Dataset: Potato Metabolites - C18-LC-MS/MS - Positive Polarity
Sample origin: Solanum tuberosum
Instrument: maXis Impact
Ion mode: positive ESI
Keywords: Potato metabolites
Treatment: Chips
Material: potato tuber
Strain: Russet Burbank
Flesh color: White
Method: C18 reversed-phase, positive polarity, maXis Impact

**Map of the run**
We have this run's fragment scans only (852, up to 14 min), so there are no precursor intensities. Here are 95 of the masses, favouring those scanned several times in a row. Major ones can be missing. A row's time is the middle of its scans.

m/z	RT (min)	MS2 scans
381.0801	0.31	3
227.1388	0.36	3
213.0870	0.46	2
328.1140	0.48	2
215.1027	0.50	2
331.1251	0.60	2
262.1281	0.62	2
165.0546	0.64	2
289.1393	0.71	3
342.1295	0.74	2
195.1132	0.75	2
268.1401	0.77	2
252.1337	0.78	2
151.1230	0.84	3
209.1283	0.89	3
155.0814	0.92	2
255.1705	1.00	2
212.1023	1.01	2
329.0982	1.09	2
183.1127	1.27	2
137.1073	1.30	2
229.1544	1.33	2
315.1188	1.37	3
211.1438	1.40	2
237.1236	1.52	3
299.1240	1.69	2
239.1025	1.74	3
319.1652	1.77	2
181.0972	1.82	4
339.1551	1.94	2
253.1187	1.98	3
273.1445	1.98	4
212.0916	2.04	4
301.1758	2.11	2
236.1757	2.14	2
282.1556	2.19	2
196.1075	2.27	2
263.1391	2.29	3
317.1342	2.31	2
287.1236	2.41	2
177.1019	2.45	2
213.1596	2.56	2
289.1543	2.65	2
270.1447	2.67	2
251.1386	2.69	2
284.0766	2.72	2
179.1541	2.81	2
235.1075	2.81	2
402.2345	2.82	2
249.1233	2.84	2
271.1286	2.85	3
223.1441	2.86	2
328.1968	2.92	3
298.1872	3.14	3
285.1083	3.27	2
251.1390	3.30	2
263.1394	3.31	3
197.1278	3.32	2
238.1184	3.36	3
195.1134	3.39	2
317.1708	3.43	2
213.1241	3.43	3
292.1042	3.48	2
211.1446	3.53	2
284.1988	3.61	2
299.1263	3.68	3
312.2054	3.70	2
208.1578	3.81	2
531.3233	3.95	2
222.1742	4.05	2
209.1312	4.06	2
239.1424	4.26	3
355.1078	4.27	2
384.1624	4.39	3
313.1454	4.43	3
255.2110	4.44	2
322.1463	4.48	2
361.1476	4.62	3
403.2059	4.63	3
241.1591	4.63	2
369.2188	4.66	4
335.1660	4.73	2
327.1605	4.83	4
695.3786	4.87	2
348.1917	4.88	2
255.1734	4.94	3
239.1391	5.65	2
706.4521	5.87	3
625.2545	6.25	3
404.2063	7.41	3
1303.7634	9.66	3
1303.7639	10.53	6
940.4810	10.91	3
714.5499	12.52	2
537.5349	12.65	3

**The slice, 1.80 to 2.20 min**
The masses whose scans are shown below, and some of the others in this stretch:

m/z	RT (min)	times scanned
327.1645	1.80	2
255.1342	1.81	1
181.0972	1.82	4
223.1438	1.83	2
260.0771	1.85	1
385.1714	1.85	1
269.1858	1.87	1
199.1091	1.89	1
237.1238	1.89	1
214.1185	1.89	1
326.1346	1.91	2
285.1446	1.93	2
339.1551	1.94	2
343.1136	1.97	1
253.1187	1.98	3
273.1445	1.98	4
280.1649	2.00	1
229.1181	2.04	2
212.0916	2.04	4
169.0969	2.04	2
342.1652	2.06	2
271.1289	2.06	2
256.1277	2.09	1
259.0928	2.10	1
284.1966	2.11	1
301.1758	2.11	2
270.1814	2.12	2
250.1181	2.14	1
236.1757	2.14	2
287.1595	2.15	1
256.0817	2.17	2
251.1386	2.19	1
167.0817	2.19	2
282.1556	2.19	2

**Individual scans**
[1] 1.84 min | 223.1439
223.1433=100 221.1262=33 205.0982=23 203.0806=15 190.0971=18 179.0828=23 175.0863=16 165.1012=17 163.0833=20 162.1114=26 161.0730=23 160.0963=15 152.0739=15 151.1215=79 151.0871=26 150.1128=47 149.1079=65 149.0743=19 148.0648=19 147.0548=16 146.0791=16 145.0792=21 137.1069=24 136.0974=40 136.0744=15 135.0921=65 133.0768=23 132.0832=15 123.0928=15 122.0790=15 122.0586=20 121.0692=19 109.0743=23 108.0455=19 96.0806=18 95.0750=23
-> Composition C12H19N2O2+; not identified further. A better scan would help confirm this.

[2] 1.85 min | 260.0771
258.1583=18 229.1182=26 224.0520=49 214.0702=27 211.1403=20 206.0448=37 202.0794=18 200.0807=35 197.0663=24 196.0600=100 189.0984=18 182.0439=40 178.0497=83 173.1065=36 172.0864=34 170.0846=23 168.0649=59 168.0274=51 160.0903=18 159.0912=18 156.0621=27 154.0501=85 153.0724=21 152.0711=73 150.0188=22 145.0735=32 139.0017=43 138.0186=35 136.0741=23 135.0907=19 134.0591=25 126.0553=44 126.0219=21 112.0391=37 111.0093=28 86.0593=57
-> Ion formula probably C10H14NO7+. Confidence 0.87.
Assigned peaks: m/z 214.0702 C9H12NO5+ loss of CH2O2; m/z 206.0448 C10H8NO4+ loss of 3 H2O; m/z 196.0600 C9H10NO4+ loss of CH2O2 + H2O; m/z 182.0439 C8H8NO4+ loss of C2H6O3; m/z 178.0497 C9H8NO3+; m/z 168.0649 C8H10NO3+ loss of C2H4O4; m/z 154.0501 C7H8NO3+ loss of C3H6O4; m/z 152.0711 C8H10NO2+ loss of C2H4O5; m/z 150.0188 C7H4NO3+; m/z 138.0186 C6H4NO3+ loss of C4H10O4; m/z 134.0591 C8H8NO+ loss of C2H6O6; m/z 126.0553 C6H8NO2+ loss of C4H6O5; m/z 112.0391 C5H6NO2+ loss of C5H8O5; m/z 86.0593 C4H8NO+ loss of C6H6O6

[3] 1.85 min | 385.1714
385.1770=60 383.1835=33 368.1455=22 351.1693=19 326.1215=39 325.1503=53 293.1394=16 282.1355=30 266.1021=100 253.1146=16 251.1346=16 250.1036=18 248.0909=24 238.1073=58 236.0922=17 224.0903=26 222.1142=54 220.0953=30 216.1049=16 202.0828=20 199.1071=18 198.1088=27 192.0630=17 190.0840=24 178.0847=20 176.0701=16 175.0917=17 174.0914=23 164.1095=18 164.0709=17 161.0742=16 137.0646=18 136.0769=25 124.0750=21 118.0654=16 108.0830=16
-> Tentative formulas, best first: C16H25N4O7+ 0.42. Mass differences fit NH3 to 368.1455, C2H4O2 to 325.1503. Small ions: 118.0654 C8H8N+.

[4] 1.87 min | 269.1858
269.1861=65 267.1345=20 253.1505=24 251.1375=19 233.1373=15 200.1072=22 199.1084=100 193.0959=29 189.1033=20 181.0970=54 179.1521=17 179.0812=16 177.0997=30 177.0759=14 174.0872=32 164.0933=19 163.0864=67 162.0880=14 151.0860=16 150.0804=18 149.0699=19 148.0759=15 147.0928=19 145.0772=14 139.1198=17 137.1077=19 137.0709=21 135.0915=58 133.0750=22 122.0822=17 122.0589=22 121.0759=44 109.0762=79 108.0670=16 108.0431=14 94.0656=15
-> Tentative formulas, best first: C14H25N2O3+ 0.37. Small ions: 137.1077 C8H13N2+, 109.0762 C6H9N2+, 94.0656 C6H8N+.

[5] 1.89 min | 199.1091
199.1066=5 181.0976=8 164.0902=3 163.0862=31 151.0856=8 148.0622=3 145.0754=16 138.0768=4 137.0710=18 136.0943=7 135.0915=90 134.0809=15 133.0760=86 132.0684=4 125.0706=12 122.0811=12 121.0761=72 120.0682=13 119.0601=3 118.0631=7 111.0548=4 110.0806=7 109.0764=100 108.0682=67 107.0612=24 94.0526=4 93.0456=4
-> Likely formula C9H14N2O3 ([M+H]+, ion C9H15N2O3+). Confidence 1.00. Class: Diazines.
Chance of each structure for C9H14N2O3 [M+H]+: 2-Methyl-3-(2',3',4'-trihydroxybutyl)pyrazine, Cc1nccnc1CC(O)C(O)CO: 36%; 4-(6-methylpyrazin-2-yl)butane-1,2,3-triol, Cc1cncc(CC(O)C(O)CO)n1: 17%; not listed: 47%
Assigned peaks: m/z 199.1066 precursor; m/z 181.0976 C9H13N2O2+ loss of H2O; m/z 163.0862 C9H11N2O+ loss of 2 H2O; m/z 151.0856 C8H11N2O+ loss of CH4O2; m/z 145.0754 C9H9N2+ loss of 3 H2O; m/z 137.0710 C7H9N2O+ loss of C2H6O2; m/z 133.0760 C8H9N2+; m/z 125.0706 C6H9N2O+ loss of C3H6O2; m/z 121.0761 C7H9N2+ loss of C2H6O3; m/z 120.0682 C7H8N2+•; m/z 109.0764 C6H9N2+ loss of C3H6O3; m/z 108.0682 C6H8N2+•; m/z 107.0612 C6H7N2+ loss of C3H8O3; m/z 93.0456 C5H5N2+ loss of C4H10O3

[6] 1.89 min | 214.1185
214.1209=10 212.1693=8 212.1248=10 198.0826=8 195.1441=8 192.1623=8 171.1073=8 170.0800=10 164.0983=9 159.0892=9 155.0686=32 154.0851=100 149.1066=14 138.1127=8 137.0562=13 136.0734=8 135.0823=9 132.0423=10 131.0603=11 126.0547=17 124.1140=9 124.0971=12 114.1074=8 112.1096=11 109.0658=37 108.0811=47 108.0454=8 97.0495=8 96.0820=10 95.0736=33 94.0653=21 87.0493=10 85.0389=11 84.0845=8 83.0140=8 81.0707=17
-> Likely formula C9H15N3O3 ([M+H]+, ion C9H16N3O3+). Confidence 0.75.
Assigned peaks: m/z 214.1209 precursor; m/z 170.0800 C8H12NO3+ loss of CH4N2; m/z 155.0686 C6H9N3O2+•; m/z 154.0851 C8H12NO2+ loss of CH4N2O; m/z 131.0603 C8H7N2+; m/z 126.0547 C6H8NO2+ loss of C3H8N2O; m/z 109.0658 C7H9O+ loss of C2H7N3O2; m/z 108.0811 C7H10N+ loss of C2H6N2O3; m/z 108.0454 C6H6NO+ loss of C3H10N2O2; m/z 94.0653 C6H8N+ loss of C3H8N2O3; m/z 85.0389 C3H5N2O+ loss of C6H11NO2; m/z 81.0707 C6H9+ loss of C3H7N3O3

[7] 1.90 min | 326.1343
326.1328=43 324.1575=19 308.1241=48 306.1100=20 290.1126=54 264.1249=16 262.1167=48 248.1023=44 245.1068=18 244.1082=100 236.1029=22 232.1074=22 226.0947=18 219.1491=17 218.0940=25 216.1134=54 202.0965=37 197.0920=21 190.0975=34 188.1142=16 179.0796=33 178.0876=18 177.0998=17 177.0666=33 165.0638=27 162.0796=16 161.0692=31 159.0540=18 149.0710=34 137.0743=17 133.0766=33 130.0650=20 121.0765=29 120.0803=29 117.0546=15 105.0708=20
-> Likely formula C14H19N3O6 ([M+H]+, ion C14H20N3O6+). Confidence 0.82.
Assigned peaks: m/z 326.1328 precursor; m/z 308.1241 C14H18N3O5+ loss of H2O; m/z 290.1126 C14H16N3O4+ loss of 2 H2O; m/z 262.1167 C13H16N3O3+ loss of CH2O2 + H2O; m/z 248.1023 C12H14N3O3+ loss of C2H6O3; m/z 244.1082 C13H14N3O2+; m/z 236.1029 C11H14N3O3+ loss of C3H6O3; m/z 232.1074 C12H14N3O2+ loss of C2H6O4; m/z 226.0947 C10H14N2O4+•; m/z 219.1491 C13H19N2O+ loss of CHNO5; m/z 218.0940 C13H14O3+•; m/z 216.1134 C12H14N3O+ loss of C2H6O5; m/z 202.0965 C11H12N3O+ loss of C3H8O5; m/z 197.0920 C9H13N2O3+ loss of C5H7NO3; m/z 190.0975 C10H12N3O+ loss of C4H8O5; m/z 177.0666 C9H9N2O2+ loss of C5H11NO4; m/z 162.0796 C9H10N2O+•; m/z 159.0540 C9H7N2O+ loss of C5H13NO5; m/z 149.0710 C8H9N2O+ loss of C6H11NO5; m/z 133.0766 C8H9N2+ loss of C6H11NO6; m/z 130.0650 C9H8N+ loss of C5H12N2O6; m/z 121.0765 C7H9N2+; m/z 120.0803 C8H10N+; m/z 117.0546 C5H9O3+; m/z 105.0708 C8H9+

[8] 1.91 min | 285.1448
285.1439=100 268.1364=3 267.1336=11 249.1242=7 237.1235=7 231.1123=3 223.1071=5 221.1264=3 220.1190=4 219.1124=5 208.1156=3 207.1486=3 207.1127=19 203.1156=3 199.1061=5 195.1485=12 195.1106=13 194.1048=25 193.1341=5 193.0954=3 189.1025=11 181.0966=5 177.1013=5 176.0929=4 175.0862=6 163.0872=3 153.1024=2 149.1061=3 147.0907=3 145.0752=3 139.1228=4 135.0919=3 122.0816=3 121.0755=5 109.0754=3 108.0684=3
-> Likely formula C13H20N2O5 ([M+H]+, ion C13H21N2O5+). Confidence 0.92.
Assigned peaks: m/z 285.1439 precursor; m/z 267.1336 C13H19N2O4+ loss of H2O; m/z 249.1242 C13H17N2O3+ loss of 2 H2O; m/z 237.1235 C12H17N2O3+ loss of CH4O2; m/z 231.1123 C13H15N2O2+ loss of 3 H2O; m/z 223.1071 C11H15N2O3+ loss of C2H6O2; m/z 220.1190 C9H18NO5+ loss of C4H3N; m/z 219.1124 C12H15N2O2+; m/z 207.1486 C12H19N2O+ loss of CH2O4; m/z 207.1127 C11H15N2O2+ loss of C2H6O3; m/z 199.1061 C9H15N2O3+ loss of C4H6O2; m/z 195.1485 C11H19N2O+ loss of C2H2O4; m/z 194.1048 C10H14N2O2+•; m/z 193.1341 C11H17N2O+ loss of C2H4O4; m/z 189.1025 C11H13N2O+; m/z 181.0966 C9H13N2O2+ loss of C4H8O3; m/z 177.1013 C10H13N2O+ loss of C3H8O4; m/z 176.0929 C7H14NO4+ loss of C6H7NO; m/z 175.0862 C10H11N2O+; m/z 163.0872 C9H11N2O+ loss of C4H10O4; m/z 153.1024 C8H13N2O+ loss of C5H8O4; m/z 149.1061 C9H13N2+ loss of C4H8O5; m/z 145.0752 C9H9N2+; m/z 139.1228 C8H15N2+ loss of C5H6O5; m/z 122.0816 C4H12NO3+ loss of C9H9NO2; m/z 121.0755 C7H9N2+ loss of C6H12O5; m/z 109.0754 C6H9N2+ loss of C7H12O5; m/z 108.0684 C6H8N2+•

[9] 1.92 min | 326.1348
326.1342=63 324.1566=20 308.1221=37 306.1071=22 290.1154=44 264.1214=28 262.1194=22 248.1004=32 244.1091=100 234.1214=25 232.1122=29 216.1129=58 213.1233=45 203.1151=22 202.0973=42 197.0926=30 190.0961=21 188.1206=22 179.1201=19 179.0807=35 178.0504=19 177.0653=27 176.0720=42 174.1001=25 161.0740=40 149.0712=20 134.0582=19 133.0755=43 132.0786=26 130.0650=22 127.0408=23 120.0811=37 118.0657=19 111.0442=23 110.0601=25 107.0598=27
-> Likely formula C14H19N3O6 ([M+H]+, ion C14H20N3O6+). A better scan would help confirm this. Confidence 0.79.
Assigned peaks: m/z 326.1342 precursor; m/z 308.1221 C14H18N3O5+ loss of H2O; m/z 290.1154 C14H16N3O4+ loss of 2 H2O; m/z 262.1194 C13H16N3O3+ loss of CH2O2 + H2O; m/z 244.1091 C13H14N3O2+; m/z 216.1129 C12H14N3O+ loss of C2H6O5; m/z 213.1233 C10H17N2O3+ loss of C4H3NO3; m/z 202.0973 C11H12N3O+ loss of C3H8O5; m/z 197.0926 C9H13N2O3+ loss of C5H7NO3; m/z 190.0961 C10H12N3O+ loss of C4H8O5; m/z 188.1206 C13H16O+•; m/z 179.0807 C9H11N2O2+ loss of C5H9NO4; m/z 178.0504 C9H8NO3+ loss of C5H12N2O3; m/z 177.0653 C9H9N2O2+ loss of C5H11NO4; m/z 149.0712 C8H9N2O+ loss of C6H11NO5; m/z 133.0755 C8H9N2+ loss of C6H11NO6; m/z 130.0650 C9H8N+ loss of C5H12N2O6; m/z 127.0408 C9H5N+•; m/z 120.0811 C8H10N+; m/z 118.0657 C8H8N+; m/z 111.0442 C6H7O2+; m/z 110.0601 C6H8NO+; m/z 107.0598 C6H7N2+

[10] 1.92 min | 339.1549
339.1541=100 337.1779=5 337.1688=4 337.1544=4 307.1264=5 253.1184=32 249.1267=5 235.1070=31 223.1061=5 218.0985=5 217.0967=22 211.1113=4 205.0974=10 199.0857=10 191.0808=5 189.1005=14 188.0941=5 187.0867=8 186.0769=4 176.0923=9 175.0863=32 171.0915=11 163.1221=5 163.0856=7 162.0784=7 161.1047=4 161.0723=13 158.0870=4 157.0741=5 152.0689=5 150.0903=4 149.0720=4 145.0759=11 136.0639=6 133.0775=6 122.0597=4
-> Likely formula C16H22N2O6 ([M+H]+, ion C16H23N2O6+). Confidence 0.87.
Assigned peaks: m/z 339.1541 precursor; m/z 307.1264 C15H19N2O5+ loss of CH4O; m/z 253.1184 C12H17N2O4+ loss of C4H6O2; m/z 235.1070 C12H15N2O3+ loss of C4H8O3; m/z 223.1061 C11H15N2O3+ loss of C5H8O3; m/z 217.0967 C12H13N2O2+ loss of C4H10O4; m/z 211.1113 C15H15O+; m/z 205.0974 C11H13N2O2+ loss of C5H10O4; m/z 191.0808 C10H11N2O2+ loss of C6H12O4; m/z 188.0941 C11H12N2O+•; m/z 187.0867 C11H11N2O+ loss of C5H12O5; m/z 186.0769 C8H12NO4+ loss of C8H11NO2; m/z 175.0863 C10H11N2O+ loss of C6H12O5; m/z 171.0915 C11H11N2+ loss of C5H12O6; m/z 163.1221 C10H15N2+ loss of C6H8O6; m/z 163.0856 C9H11N2O+ loss of C7H12O5; m/z 162.0784 C9H10N2O+•; m/z 150.0903 C9H12NO+ loss of C7H11NO5; m/z 149.0720 C8H9N2O+ loss of C8H14O5; m/z 145.0759 C9H9N2+ loss of C7H14O6; m/z 136.0639 C7H8N2O+•; m/z 122.0597 C7H8NO+

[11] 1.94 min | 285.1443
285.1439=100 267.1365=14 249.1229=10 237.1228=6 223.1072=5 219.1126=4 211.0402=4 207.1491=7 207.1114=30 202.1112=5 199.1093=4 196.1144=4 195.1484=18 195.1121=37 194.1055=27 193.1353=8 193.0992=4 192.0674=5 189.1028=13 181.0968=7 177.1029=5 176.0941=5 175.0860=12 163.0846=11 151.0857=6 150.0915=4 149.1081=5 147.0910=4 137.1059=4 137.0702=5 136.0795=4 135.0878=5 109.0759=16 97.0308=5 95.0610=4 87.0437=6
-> Likely formula C13H20N2O5 ([M+H]+, ion C13H21N2O5+). Confidence 0.88.
Assigned peaks: m/z 285.1439 precursor; m/z 249.1229 C13H17N2O3+ loss of 2 H2O; m/z 237.1228 C12H17N2O3+ loss of CH4O2; m/z 223.1072 C11H15N2O3+ loss of C2H6O2; m/z 219.1126 C12H15N2O2+; m/z 207.1491 C12H19N2O+ loss of CH2O4; m/z 207.1114 C11H15N2O2+ loss of C2H6O3; m/z 202.1112 C12H14N2O+•; m/z 195.1484 C11H19N2O+ loss of C2H2O4; m/z 195.1121 C10H15N2O2+ loss of C3H6O3; m/z 194.1055 C10H14N2O2+•; m/z 189.1028 C11H13N2O+; m/z 181.0968 C9H13N2O2+ loss of C4H8O3; m/z 177.1029 C10H13N2O+ loss of C3H8O4; m/z 176.0941 C10H12N2O+•; m/z 175.0860 C10H11N2O+; m/z 151.0857 C8H11N2O+ loss of C5H10O4; m/z 150.0915 C9H12NO+ loss of C4H9NO4; m/z 149.1081 C9H13N2+ loss of C4H8O5; m/z 137.0702 C7H9N2O+ loss of C6H12O4; m/z 109.0759 C6H9N2+ loss of C7H12O5; m/z 95.0610 C5H7N2+ loss of C8H14O5; m/z 87.0437 C4H7O2+ loss of C9H14N2O3

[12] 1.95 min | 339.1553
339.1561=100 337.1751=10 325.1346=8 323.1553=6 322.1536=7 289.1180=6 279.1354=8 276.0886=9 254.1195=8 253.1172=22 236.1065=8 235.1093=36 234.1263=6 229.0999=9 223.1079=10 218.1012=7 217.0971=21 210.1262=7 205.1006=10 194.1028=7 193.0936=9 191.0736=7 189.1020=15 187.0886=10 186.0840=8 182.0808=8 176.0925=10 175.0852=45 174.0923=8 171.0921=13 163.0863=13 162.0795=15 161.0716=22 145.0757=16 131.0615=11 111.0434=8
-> Ion formula probably C16H23N2O6+. Confidence 0.54.
Assigned peaks: m/z 339.1561 precursor; m/z 322.1536 C16H22N2O5+•; m/z 289.1180 C15H17N2O4+; m/z 279.1354 C14H19N2O4+ loss of C2H4O2; m/z 253.1172 C12H17N2O4+ loss of C4H6O2; m/z 235.1093 C12H15N2O3+ loss of C4H8O3; m/z 234.1263 C14H18O3+•; m/z 223.1079 C11H15N2O3+ loss of C5H8O3; m/z 217.0971 C12H13N2O2+ loss of C4H10O4; m/z 210.1262 C15H16N+; m/z 194.1028 C7H16NO5+ loss of C9H7NO; m/z 191.0736 C14H9N+•; m/z 189.1020 C11H13N2O+ loss of C5H10O5; m/z 182.0808 C9H12NO3+ loss of C7H11NO3; m/z 176.0925 C7H14NO4+ loss of C9H9NO2; m/z 175.0852 C10H11N2O+ loss of C6H12O5; m/z 174.0923 C11H12NO+ loss of C5H11NO5; m/z 171.0921 C11H11N2+ loss of C5H12O6; m/z 163.0863 C9H11N2O+ loss of C7H12O5; m/z 162.0795 C9H10N2O+•; m/z 161.0716 C9H9N2O+ loss of C7H14O5; m/z 145.0757 C9H9N2+ loss of C7H14O6; m/z 131.0615 C8H7N2+; m/z 111.0434 C6H7O2+

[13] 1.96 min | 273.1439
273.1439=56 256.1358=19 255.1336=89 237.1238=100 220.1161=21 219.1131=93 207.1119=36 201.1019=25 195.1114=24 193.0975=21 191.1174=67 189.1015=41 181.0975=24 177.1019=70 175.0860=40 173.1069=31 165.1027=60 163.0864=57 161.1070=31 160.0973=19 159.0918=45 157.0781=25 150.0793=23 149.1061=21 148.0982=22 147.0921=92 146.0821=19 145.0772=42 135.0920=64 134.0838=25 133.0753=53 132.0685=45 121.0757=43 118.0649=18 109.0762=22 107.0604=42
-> Likely formula C12H20N2O5 ([M+H]+, ion C12H21N2O5+). Confidence 0.99. Class: Diazines.
Chance of each structure for C12H20N2O5 [M+H]+: 4-[5-(3,4-dihydroxybutyl)pyrazin-2-yl]butane-1,2,3-triol, OCC(O)CCc1cnc(CC(O)C(O)CO)cn1: 18%; not listed: 82%
Assigned peaks: m/z 273.1439 precursor; m/z 255.1336 C12H19N2O4+ loss of H2O; m/z 237.1238 C12H17N2O3+ loss of 2 H2O; m/z 219.1131 C12H15N2O2+ loss of 3 H2O; m/z 207.1119 C11H15N2O2+; m/z 201.1019 C12H13N2O+; m/z 195.1114 C10H15N2O2+ loss of C2H6O3; m/z 193.0975 C10H13N2O2+; m/z 191.1174 C11H15N2O+; m/z 189.1015 C11H13N2O+; m/z 181.0975 C9H13N2O2+ loss of C3H8O3; m/z 177.1019 C10H13N2O+; m/z 175.0860 C10H11N2O+; m/z 173.1069 C11H13N2+; m/z 165.1027 C9H13N2O+ loss of C3H8O4; m/z 163.0864 C9H11N2O+; m/z 161.1070 C10H13N2+; m/z 159.0918 C10H11N2+; m/z 150.0793 C8H10N2O+•; m/z 149.1061 C9H13N2+ loss of C3H8O5; m/z 134.0838 C8H10N2+•; m/z 133.0753 C8H9N2+; m/z 132.0685 C8H8N2+•; m/z 121.0757 C7H9N2+ loss of C5H12O5; m/z 118.0649 C8H8N+; m/z 109.0762 C6H9N2+ loss of C6H12O5; m/z 107.0604 C6H7N2+ loss of C6H14O5

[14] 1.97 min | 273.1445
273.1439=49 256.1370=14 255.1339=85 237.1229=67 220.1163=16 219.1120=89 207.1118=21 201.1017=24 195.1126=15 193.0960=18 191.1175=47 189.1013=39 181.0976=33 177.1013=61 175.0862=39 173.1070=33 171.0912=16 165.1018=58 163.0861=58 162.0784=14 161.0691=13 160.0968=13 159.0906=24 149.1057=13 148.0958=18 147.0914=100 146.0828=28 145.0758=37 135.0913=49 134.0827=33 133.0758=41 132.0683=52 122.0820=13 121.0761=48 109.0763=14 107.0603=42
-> Likely formula C12H20N2O5 ([M+H]+, ion C12H21N2O5+). Confidence 0.99. Class: Diazines.
Chance of each structure for C12H20N2O5 [M+H]+: 4-[5-(3,4-dihydroxybutyl)pyrazin-2-yl]butane-1,2,3-triol, OCC(O)CCc1cnc(CC(O)C(O)CO)cn1: 18%; not listed: 82%
Assigned peaks: m/z 273.1439 precursor; m/z 255.1339 C12H19N2O4+ loss of H2O; m/z 237.1229 C12H17N2O3+ loss of 2 H2O; m/z 219.1120 C12H15N2O2+ loss of 3 H2O; m/z 207.1118 C11H15N2O2+; m/z 201.1017 C12H13N2O+; m/z 195.1126 C10H15N2O2+ loss of C2H6O3; m/z 193.0960 C10H13N2O2+; m/z 191.1175 C11H15N2O+; m/z 189.1013 C11H13N2O+; m/z 181.0976 C9H13N2O2+ loss of C3H8O3; m/z 177.1013 C10H13N2O+; m/z 175.0862 C10H11N2O+; m/z 173.1070 C11H13N2+; m/z 171.0912 C11H11N2+; m/z 165.1018 C9H13N2O+ loss of C3H8O4; m/z 163.0861 C9H11N2O+; m/z 162.0784 C9H10N2O+•; m/z 160.0968 C7H14NO3+ loss of C5H7NO2; m/z 159.0906 C10H11N2+; m/z 146.0828 C9H10N2+•; m/z 145.0758 C9H9N2+; m/z 134.0827 C8H10N2+•; m/z 133.0758 C8H9N2+; m/z 132.0683 C8H8N2+•; m/z 121.0761 C7H9N2+ loss of C5H12O5; m/z 109.0763 C6H9N2+ loss of C6H12O5; m/z 107.0603 C6H7N2+ loss of C6H14O5

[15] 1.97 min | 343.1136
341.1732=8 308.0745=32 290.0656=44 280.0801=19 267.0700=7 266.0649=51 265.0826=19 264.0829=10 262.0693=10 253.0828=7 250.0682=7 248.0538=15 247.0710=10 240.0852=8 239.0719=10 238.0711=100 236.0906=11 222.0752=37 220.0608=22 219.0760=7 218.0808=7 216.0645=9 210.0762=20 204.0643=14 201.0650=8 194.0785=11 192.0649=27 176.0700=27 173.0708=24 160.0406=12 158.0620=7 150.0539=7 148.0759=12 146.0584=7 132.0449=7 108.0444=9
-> Composition C14H19N2O8+; not identified further. Confidence 0.97.
Assigned peaks: m/z 308.0745 C14H14NO7+ loss of H2O + NH3; m/z 290.0656 C14H12NO6+ loss of 2 H2O + NH3; m/z 280.0801 C13H14NO6+ loss of CH5NO2; m/z 266.0649 C12H12NO6+ loss of C2H7NO2; m/z 265.0826 C12H13N2O5+ loss of C2H6O3; m/z 262.0693 C13H12NO5+; m/z 253.0828 C11H13N2O5+ loss of C3H6O3; m/z 248.0538 C12H10NO5+; m/z 247.0710 C12H11N2O4+; m/z 240.0852 C11H14NO5+ loss of C3H5NO3; m/z 238.0711 C11H12NO5+ loss of C3H7NO3; m/z 236.0906 C12H14NO4+ loss of C2H5NO4; m/z 222.0752 C11H12NO4+ loss of C3H7NO4; m/z 220.0608 C11H10NO4+ loss of C3H9NO4; m/z 219.0760 C11H11N2O3+ loss of C3H8O5; m/z 218.0808 C12H12NO3+ loss of C2H7NO5; m/z 216.0645 C12H10NO3+; m/z 210.0762 C10H12NO4+ loss of C4H7NO4; m/z 204.0643 C11H10NO3+ loss of C3H9NO5; m/z 201.0650 C11H9N2O2+; m/z 192.0649 C10H10NO3+ loss of C4H9NO5; m/z 176.0700 C10H10NO2+ loss of C4H9NO6; m/z 173.0708 C10H9N2O+ loss of C4H10O7; m/z 150.0539 C8H8NO2+ loss of C6H11NO6; m/z 148.0759 C9H10NO+ loss of C5H9NO7; m/z 132.0449 C8H6NO+; m/z 108.0444 C6H6NO+

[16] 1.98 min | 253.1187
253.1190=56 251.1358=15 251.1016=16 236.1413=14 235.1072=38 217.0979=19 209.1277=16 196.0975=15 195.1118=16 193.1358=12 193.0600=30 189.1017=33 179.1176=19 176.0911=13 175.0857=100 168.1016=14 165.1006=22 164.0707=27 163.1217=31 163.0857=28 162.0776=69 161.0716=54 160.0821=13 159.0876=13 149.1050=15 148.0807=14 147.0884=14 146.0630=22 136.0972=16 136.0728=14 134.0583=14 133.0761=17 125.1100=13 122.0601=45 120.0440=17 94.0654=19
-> Ion formula probably C12H17N2O4+. Confidence 0.81.
Assigned peaks: m/z 253.1190 precursor; m/z 235.1072 C12H15N2O3+ loss of H2O; m/z 217.0979 C12H13N2O2+ loss of 2 H2O; m/z 209.1277 C11H17N2O2+ loss of CO2; m/z 196.0975 C10H14NO3+ loss of C2H3NO; m/z 195.1118 C10H15N2O2+ loss of C2H2O2; m/z 193.0600 C9H9N2O3+ loss of C3H8O; m/z 189.1017 C11H13N2O+ loss of CH2O2 + H2O; m/z 179.1176 C10H15N2O+ loss of C2H2O3; m/z 175.0857 C10H11N2O+ loss of C2H6O3; m/z 168.1016 C9H14NO2+ loss of C3H3NO2; m/z 164.0707 C9H10NO2+ loss of C3H7NO2; m/z 163.1217 C10H15N2+ loss of C2H2O4; m/z 163.0857 C9H11N2O+ loss of C3H6O3; m/z 162.0776 C9H10N2O+•; m/z 161.0716 C9H9N2O+ loss of C3H8O3; m/z 133.0761 C8H9N2+ loss of C4H8O4; m/z 122.0601 C7H8NO+ loss of C5H9NO3; m/z 120.0440 C7H6NO+ loss of C5H11NO3; m/z 94.0654 C6H8N+ loss of C6H9NO4

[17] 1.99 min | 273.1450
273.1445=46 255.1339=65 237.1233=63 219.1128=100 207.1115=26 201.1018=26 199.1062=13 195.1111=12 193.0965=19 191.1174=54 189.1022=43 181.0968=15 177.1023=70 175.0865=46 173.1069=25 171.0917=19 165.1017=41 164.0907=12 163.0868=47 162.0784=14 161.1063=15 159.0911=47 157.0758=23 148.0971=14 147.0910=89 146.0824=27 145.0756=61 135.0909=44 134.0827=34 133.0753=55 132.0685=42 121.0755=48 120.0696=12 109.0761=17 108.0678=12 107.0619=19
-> Likely formula C12H20N2O5 ([M+H]+, ion C12H21N2O5+). Confidence 0.99. Class: Diazines.
Chance of each structure for C12H20N2O5 [M+H]+: 4-[5-(3,4-dihydroxybutyl)pyrazin-2-yl]butane-1,2,3-triol, OCC(O)CCc1cnc(CC(O)C(O)CO)cn1: 18%; not listed: 82%
Assigned peaks: m/z 273.1445 precursor; m/z 255.1339 C12H19N2O4+ loss of H2O; m/z 237.1233 C12H17N2O3+ loss of 2 H2O; m/z 219.1128 C12H15N2O2+ loss of 3 H2O; m/z 207.1115 C11H15N2O2+; m/z 201.1018 C12H13N2O+; m/z 199.1062 C9H15N2O3+ loss of C3H6O2; m/z 193.0965 C10H13N2O2+; m/z 191.1174 C11H15N2O+; m/z 189.1022 C11H13N2O+; m/z 181.0968 C9H13N2O2+ loss of C3H8O3; m/z 177.1023 C10H13N2O+; m/z 175.0865 C10H11N2O+; m/z 173.1069 C11H13N2+; m/z 171.0917 C11H11N2+; m/z 165.1017 C9H13N2O+ loss of C3H8O4; m/z 163.0868 C9H11N2O+; m/z 162.0784 C9H10N2O+•; m/z 161.1063 C10H13N2+; m/z 159.0911 C10H11N2+; m/z 157.0758 C10H9N2+; m/z 145.0756 C9H9N2+; m/z 134.0827 C8H10N2+•; m/z 133.0753 C8H9N2+; m/z 132.0685 C8H8N2+•; m/z 121.0755 C7H9N2+ loss of C5H12O5; m/z 109.0761 C6H9N2+ loss of C6H12O5; m/z 108.0678 C6H8N2+•

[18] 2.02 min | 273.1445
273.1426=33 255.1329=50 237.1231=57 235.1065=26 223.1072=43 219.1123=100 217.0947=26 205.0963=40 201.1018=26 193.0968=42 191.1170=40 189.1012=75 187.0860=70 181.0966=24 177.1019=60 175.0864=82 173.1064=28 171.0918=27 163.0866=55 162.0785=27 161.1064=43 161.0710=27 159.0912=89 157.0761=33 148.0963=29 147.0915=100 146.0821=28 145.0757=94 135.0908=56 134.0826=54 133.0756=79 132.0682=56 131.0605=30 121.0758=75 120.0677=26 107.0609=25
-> Likely formula C12H20N2O5 ([M+H]+, ion C12H21N2O5+). Confidence 0.98. Class: Diazines.
Chance of each structure for C12H20N2O5 [M+H]+: 4-[5-(3,4-dihydroxybutyl)pyrazin-2-yl]butane-1,2,3-triol, OCC(O)CCc1cnc(CC(O)C(O)CO)cn1: 18%; not listed: 82%
Assigned peaks: m/z 273.1426 precursor; m/z 255.1329 C12H19N2O4+ loss of H2O; m/z 237.1231 C12H17N2O3+ loss of 2 H2O; m/z 223.1072 C11H15N2O3+; m/z 219.1123 C12H15N2O2+ loss of 3 H2O; m/z 205.0963 C11H13N2O2+; m/z 201.1018 C12H13N2O+; m/z 193.0968 C10H13N2O2+; m/z 191.1170 C11H15N2O+; m/z 189.1012 C11H13N2O+; m/z 187.0860 C11H11N2O+; m/z 181.0966 C9H13N2O2+ loss of C3H8O3; m/z 177.1019 C10H13N2O+; m/z 175.0864 C10H11N2O+; m/z 173.1064 C11H13N2+; m/z 171.0918 C11H11N2+; m/z 163.0866 C9H11N2O+; m/z 162.0785 C9H10N2O+•; m/z 161.1064 C10H13N2+; m/z 161.0710 C9H9N2O+; m/z 159.0912 C10H11N2+; m/z 157.0761 C10H9N2+; m/z 146.0821 C6H12NO3+ loss of C6H9NO2; m/z 145.0757 C9H9N2+; m/z 134.0826 C8H10N2+•; m/z 133.0756 C8H9N2+; m/z 132.0682 C8H8N2+•; m/z 131.0605 C8H7N2+; m/z 121.0758 C7H9N2+ loss of C5H12O5; m/z 120.0677 C7H8N2+•; m/z 107.0609 C6H7N2+ loss of C6H14O5

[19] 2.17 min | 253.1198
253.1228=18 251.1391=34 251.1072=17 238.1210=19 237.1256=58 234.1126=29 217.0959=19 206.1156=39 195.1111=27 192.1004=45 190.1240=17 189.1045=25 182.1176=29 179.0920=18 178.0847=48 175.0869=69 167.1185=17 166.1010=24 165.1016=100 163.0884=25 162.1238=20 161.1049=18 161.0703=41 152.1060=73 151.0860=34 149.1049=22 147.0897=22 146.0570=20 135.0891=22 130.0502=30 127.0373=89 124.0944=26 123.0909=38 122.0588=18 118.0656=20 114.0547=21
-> Ion formula probably C12H17N2O4+. A better scan would help confirm this. Confidence 0.74.
Assigned peaks: m/z 217.0959 C12H13N2O2+ loss of 2 H2O; m/z 195.1111 C10H15N2O2+ loss of C2H2O2; m/z 192.1004 C11H14NO2+ loss of CH3NO2; m/z 182.1176 C10H16NO2+ loss of C2HNO2; m/z 178.0847 C10H12NO2+ loss of C2H5NO2; m/z 175.0869 C10H11N2O+ loss of C2H6O3; m/z 167.1185 C9H15N2O+ loss of C3H2O3; m/z 165.1016 C9H13N2O+ loss of C3H4O3; m/z 161.0703 C9H9N2O+ loss of C3H8O3; m/z 152.1060 C9H14NO+ loss of C3H3NO3; m/z 151.0860 C8H11N2O+ loss of C4H6O3; m/z 130.0502 C5H8NO3+ loss of C7H9NO; m/z 123.0909 C7H11N2+ loss of C5H6O4; m/z 122.0588 C7H8NO+ loss of C5H9NO3; m/z 118.0656 C8H8N+ loss of C4H9NO4; m/z 114.0547 C5H8NO2+ loss of C7H9NO2

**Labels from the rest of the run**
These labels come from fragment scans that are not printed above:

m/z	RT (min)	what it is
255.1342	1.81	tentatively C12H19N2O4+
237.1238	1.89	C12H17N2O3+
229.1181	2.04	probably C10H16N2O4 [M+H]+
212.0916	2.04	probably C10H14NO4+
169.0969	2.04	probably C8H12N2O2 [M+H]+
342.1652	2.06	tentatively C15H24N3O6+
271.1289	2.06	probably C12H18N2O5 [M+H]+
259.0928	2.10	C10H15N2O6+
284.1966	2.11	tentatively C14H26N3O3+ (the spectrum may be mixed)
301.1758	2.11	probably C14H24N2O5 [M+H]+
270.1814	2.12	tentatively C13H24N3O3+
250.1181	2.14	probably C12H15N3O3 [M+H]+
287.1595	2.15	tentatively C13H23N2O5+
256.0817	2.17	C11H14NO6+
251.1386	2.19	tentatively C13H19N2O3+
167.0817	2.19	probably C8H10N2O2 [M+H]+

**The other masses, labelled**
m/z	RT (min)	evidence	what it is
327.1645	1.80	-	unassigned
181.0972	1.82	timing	probably [M+H-H2O]+ of the molecule that gives 199.1091 (C9H14N2O3)
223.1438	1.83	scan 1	probably C12H19N2O2+
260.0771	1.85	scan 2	tentatively C10H14NO7+
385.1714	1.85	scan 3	unassigned
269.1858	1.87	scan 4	unassigned
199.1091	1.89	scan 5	probably C9H14N2O3 [M+H]+
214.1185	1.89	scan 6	probably C9H15N3O3 [M+H]+
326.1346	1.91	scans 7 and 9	probably C14H19N3O6 [M+H]+
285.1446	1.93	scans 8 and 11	probably C13H20N2O5 [M+H]+
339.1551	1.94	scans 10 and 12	probably C16H22N2O6 [M+H]+
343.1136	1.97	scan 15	C14H19N2O8+
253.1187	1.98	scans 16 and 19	tentatively C12H17N2O4+
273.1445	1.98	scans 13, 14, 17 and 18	probably C12H20N2O5 [M+H]+
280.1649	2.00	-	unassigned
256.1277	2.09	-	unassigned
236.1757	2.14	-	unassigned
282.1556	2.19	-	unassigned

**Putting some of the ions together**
- At 1.89 min, 2 masses probably come from one molecule, C9H14N2O3: 199.1091 [M+H]+ and 181.0972 [M+H-H2O]+.